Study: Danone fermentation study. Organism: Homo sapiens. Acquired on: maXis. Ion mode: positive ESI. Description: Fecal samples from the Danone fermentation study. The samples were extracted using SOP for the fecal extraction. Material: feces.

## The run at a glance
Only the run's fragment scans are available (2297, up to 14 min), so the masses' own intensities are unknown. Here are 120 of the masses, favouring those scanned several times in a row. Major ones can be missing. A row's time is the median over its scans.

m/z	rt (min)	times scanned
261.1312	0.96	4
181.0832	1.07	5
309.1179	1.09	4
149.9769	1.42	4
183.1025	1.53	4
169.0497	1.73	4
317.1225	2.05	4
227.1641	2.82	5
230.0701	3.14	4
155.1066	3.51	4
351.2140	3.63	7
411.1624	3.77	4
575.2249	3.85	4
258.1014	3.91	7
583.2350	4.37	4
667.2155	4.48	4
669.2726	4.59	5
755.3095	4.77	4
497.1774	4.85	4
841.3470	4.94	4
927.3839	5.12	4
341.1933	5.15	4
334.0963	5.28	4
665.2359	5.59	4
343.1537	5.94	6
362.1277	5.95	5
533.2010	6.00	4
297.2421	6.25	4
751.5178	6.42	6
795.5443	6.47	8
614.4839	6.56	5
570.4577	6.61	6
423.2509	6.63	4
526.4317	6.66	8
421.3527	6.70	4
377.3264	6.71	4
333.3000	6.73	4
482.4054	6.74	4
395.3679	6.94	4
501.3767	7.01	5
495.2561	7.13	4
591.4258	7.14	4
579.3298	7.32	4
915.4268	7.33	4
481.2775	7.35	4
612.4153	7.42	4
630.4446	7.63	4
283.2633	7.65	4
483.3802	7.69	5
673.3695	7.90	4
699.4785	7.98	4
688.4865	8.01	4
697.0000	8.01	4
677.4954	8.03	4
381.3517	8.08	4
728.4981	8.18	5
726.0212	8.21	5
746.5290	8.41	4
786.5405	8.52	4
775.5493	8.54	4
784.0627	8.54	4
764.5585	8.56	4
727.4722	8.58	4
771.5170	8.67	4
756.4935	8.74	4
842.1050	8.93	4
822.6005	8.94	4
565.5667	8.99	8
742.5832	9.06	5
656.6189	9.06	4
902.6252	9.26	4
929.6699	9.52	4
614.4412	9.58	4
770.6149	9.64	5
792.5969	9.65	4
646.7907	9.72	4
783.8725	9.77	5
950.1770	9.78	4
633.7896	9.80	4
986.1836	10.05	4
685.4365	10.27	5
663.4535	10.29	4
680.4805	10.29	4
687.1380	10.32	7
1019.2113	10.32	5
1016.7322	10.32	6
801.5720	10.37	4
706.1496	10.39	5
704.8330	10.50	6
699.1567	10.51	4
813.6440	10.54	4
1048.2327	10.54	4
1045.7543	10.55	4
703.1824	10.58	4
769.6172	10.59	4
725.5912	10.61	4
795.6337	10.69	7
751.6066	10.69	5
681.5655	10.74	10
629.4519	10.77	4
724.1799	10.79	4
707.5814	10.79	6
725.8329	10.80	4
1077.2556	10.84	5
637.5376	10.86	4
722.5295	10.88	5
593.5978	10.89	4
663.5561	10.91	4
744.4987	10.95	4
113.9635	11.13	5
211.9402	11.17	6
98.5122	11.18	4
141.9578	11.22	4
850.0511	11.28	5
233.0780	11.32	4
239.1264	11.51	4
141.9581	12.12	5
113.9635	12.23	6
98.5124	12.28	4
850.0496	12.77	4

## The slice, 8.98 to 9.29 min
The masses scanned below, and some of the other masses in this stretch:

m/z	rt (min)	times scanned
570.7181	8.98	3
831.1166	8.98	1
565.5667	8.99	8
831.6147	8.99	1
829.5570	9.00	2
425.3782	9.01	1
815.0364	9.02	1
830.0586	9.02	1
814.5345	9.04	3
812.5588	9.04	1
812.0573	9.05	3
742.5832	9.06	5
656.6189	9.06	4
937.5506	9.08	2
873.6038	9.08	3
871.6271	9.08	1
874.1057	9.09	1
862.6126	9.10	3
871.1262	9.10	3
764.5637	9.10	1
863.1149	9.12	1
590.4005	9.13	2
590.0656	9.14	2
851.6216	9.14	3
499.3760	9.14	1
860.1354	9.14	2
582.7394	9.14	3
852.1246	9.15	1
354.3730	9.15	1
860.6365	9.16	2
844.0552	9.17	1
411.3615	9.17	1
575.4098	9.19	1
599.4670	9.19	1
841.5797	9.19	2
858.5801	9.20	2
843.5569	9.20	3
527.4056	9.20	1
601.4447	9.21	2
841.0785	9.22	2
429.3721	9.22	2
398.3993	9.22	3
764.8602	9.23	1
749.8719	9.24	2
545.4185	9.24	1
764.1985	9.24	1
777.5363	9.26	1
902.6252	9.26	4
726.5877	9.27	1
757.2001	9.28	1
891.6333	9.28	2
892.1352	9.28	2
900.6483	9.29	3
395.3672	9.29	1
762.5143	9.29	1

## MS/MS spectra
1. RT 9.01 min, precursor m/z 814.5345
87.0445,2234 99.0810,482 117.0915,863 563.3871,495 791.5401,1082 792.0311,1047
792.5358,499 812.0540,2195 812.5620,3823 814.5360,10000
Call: By mass alone: 117.0915 C6H13O2+, 99.0810 C6H11O+, 87.0445 C4H7O2+.

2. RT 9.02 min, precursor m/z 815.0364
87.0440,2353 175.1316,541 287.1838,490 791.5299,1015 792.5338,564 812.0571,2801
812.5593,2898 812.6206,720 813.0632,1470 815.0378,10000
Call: By mass alone: 87.0440 C4H7O2+.

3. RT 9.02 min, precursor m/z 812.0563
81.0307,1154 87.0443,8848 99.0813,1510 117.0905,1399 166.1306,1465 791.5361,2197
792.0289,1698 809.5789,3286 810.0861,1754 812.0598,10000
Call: By mass alone: 87.0443 C4H7O2+.

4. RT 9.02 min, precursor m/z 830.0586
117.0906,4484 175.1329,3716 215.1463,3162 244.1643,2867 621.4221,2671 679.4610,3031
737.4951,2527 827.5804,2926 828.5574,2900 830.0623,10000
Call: Unassigned.

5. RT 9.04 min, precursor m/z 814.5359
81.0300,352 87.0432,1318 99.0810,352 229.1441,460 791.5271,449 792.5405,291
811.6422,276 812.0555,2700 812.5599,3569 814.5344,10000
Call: By mass alone: 99.0810 C6H11O+, 87.0432 C4H7O2+.

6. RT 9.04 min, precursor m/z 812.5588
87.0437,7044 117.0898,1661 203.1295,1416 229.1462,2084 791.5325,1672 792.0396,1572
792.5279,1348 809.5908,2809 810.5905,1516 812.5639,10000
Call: By mass alone: 87.0437 C4H7O2+.

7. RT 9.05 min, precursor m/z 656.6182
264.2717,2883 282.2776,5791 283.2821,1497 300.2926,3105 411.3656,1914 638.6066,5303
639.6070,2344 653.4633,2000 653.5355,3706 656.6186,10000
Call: Likely formula C40H81NO5 ([M+H]+, ion C40H82NO5+).

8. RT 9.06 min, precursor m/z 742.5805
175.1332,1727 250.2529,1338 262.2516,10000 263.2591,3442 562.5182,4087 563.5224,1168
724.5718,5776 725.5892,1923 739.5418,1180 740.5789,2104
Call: Probably HexCer 36:2;O3, C42H79NO9, as [M+H]+.
Assigned peaks: 175.1332: C9H19O3+; 250.2529: C17H32N+; 262.2516: C18H32N+; 562.5182: C36H68NO3+; 724.5718: C42H78NO8+

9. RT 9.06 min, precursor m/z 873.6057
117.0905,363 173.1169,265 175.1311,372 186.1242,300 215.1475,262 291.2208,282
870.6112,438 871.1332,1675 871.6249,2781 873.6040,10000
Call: By mass alone: 173.1169 C9H17O3+.

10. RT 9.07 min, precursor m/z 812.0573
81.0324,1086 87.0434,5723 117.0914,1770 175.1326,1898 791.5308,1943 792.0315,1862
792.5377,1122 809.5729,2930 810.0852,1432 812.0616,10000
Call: By mass alone: 117.0914 C6H13O2+, 87.0434 C4H7O2+.

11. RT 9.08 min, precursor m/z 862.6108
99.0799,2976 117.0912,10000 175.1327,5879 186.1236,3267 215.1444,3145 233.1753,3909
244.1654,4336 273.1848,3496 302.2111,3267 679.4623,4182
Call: By mass alone: 117.0912 C6H13O2+.

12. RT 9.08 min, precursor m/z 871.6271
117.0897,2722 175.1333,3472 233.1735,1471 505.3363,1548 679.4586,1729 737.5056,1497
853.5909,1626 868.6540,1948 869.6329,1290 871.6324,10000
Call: No confident match or formula.

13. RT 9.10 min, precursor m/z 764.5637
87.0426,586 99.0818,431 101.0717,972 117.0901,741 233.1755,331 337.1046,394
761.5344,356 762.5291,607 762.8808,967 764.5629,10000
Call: Comes out with scan 8, and together they fit one molecule, C42H79NO9, as [M+H]+ there and [M+Na]+ here. That would make the ion C42H79NNaO9+.

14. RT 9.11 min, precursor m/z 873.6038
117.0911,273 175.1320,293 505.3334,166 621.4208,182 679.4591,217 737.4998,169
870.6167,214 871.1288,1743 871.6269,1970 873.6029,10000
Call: By mass alone: 117.0911 C6H13O2+.

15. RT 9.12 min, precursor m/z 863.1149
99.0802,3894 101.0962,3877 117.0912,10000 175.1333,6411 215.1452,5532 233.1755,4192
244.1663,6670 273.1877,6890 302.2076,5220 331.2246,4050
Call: By mass alone: 117.0912 C6H13O2+, 101.0962 C6H13O+.

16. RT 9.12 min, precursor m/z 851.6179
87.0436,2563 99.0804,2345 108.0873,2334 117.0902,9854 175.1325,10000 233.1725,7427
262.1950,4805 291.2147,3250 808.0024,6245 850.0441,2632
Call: By mass alone: 99.0804 C6H11O+, 87.0436 C4H7O2+.

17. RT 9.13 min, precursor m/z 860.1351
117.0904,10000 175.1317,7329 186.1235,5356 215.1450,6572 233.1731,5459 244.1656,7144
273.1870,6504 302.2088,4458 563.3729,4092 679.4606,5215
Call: Unassigned.

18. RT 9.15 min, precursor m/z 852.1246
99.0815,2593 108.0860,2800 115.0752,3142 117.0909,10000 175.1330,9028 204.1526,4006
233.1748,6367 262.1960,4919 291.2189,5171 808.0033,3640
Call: By mass alone: 117.0909 C6H13O2+, 115.0752 C6H11O2+.

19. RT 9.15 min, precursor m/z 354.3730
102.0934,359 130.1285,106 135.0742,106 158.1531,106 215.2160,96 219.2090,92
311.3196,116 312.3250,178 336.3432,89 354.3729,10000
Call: Ion formula probably C23H48NO+. A better scan would help confirm this.

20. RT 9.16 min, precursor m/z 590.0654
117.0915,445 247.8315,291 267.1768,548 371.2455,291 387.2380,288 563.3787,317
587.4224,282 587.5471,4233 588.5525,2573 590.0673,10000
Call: Likely inorganic or metal-containing ion.

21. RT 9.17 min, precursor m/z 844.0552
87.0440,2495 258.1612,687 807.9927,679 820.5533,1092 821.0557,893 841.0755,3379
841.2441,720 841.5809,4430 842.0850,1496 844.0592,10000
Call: By mass alone: 87.0440 C4H7O2+.

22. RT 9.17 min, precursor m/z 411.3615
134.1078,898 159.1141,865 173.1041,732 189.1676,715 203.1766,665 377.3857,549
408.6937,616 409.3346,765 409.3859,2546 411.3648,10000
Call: Not annotated.

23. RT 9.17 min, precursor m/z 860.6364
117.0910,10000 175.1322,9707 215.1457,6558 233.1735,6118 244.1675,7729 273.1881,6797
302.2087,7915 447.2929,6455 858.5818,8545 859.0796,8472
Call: By mass alone: 117.0910 C6H13O2+.

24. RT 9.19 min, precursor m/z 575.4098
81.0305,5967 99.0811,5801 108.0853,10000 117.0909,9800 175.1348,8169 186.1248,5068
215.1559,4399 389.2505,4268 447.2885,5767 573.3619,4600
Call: By mass alone: 117.0909 C6H13O2+.

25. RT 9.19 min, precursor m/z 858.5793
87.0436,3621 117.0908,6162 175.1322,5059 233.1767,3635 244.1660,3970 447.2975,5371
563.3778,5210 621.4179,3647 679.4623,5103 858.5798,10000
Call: By mass alone: 117.0908 C6H13O2+, 87.0436 C4H7O2+.

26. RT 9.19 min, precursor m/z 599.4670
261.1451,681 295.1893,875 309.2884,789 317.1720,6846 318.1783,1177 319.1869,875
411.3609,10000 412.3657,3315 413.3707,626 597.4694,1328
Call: Ion formula probably C38H63O5+. A better scan would help confirm this.
Assigned peaks: 295.1893: C17H27O4+; 317.1720: C19H25O4+; 411.3609: C29H47O+
Chance of each structure for C38H62O5 [M+H]+: CCC(CCC(C)C1CCC2C3C(=O)C=C4CC(OC(=O)CCCCCCCC(=O)O)CCC4(C)C3CCC12C)C(C)C (in silico): 10%; none of these: 90%

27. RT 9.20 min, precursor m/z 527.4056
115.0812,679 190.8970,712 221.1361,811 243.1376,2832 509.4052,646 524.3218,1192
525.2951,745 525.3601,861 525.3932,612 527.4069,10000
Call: No annotation.

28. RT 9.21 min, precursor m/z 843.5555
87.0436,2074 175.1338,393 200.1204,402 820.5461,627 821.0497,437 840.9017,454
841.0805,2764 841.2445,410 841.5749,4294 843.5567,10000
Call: By mass alone: 87.0436 C4H7O2+.

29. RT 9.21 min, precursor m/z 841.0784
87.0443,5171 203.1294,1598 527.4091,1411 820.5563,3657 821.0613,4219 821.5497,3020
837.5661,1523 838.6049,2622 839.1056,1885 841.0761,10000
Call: By mass alone: 87.0443 C4H7O2+.

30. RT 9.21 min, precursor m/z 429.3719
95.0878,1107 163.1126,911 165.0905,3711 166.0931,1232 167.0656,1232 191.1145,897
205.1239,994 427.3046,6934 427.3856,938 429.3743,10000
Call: Ion formula probably C29H49O2+.

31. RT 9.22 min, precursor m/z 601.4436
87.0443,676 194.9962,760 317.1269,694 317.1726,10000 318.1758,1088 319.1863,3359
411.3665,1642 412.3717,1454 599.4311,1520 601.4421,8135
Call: Ion formula probably C37H61O6+. A better scan would help confirm this.
Assigned peaks: 87.0443: C4H7O2+; 317.1726: C19H25O4+; 601.4421: precursor

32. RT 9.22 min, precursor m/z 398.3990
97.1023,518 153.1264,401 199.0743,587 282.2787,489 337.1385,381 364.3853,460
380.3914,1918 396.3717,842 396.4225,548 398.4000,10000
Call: Ion formula probably C25H52NO2+.

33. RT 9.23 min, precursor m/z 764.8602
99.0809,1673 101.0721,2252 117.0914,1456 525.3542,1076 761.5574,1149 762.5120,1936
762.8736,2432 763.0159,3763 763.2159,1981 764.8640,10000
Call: By mass alone: 117.0914 C6H13O2+, 99.0809 C6H11O+.

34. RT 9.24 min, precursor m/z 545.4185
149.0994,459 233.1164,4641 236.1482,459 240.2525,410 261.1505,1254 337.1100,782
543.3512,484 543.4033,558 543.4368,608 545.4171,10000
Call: Ion formula probably C34H57O5+.
Assigned peaks: 233.1164: C14H17O3+; 545.4171: precursor

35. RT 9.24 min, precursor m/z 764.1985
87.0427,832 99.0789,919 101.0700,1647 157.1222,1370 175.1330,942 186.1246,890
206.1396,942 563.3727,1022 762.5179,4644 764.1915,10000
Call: By mass alone: 157.1222 C9H17O2+, 101.0700 C4H9N2O+.

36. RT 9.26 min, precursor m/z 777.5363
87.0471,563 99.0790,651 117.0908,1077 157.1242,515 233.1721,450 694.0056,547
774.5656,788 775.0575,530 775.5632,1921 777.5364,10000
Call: By mass alone: 117.0908 C6H13O2+.

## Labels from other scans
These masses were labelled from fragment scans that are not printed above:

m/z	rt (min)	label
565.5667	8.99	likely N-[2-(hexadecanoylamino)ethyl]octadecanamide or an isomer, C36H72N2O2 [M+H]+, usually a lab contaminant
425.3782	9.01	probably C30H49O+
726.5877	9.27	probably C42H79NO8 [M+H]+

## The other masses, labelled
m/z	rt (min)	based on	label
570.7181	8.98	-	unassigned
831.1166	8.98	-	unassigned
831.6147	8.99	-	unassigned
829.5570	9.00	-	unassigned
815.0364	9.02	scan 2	unassigned
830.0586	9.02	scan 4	unassigned
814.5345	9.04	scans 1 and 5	unassigned
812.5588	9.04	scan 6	unassigned
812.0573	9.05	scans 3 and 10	unassigned
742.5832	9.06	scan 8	likely HexCer 36:2;O3, C42H79NO9 [M+H]+
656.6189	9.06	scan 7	probably C40H81NO5 [M+H]+
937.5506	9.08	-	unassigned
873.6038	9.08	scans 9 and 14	unassigned
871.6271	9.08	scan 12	unassigned
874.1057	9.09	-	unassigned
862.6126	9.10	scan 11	unassigned
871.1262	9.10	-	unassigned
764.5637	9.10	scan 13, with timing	probably [M+Na]+ of the molecule that gives 742.5832 (likely HexCer 36:2;O3)
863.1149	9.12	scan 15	unassigned
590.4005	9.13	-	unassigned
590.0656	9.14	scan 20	probably an inorganic or metal-containing ion
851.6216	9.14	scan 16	unassigned
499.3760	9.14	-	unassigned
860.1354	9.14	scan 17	unassigned
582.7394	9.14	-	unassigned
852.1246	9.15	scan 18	unassigned
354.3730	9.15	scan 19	tentatively C23H48NO+
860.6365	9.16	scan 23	unassigned
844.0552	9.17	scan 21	unassigned
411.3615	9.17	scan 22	unassigned
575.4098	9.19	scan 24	unassigned
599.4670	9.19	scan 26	tentatively C38H63O5+
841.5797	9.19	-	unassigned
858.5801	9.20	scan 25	unassigned
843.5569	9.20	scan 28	unassigned
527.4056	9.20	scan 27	unassigned
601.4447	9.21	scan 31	tentatively C37H61O6+
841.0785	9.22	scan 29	unassigned
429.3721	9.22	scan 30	tentatively C29H49O2+
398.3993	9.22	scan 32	tentatively C25H52NO2+
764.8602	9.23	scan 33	unassigned
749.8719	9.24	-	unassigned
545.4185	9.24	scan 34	tentatively C34H57O5+
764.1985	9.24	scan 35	unassigned
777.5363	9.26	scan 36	unassigned
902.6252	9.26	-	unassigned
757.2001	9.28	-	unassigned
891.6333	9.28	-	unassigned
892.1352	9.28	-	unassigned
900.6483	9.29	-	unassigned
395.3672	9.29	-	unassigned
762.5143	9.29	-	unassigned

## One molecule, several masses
- At 9.06 min, 2 masses probably come from one molecule, likely HexCer 36:2;O3 (C42H79NO9): 742.5832 [M+H]+ and 764.5637 [M+Na]+.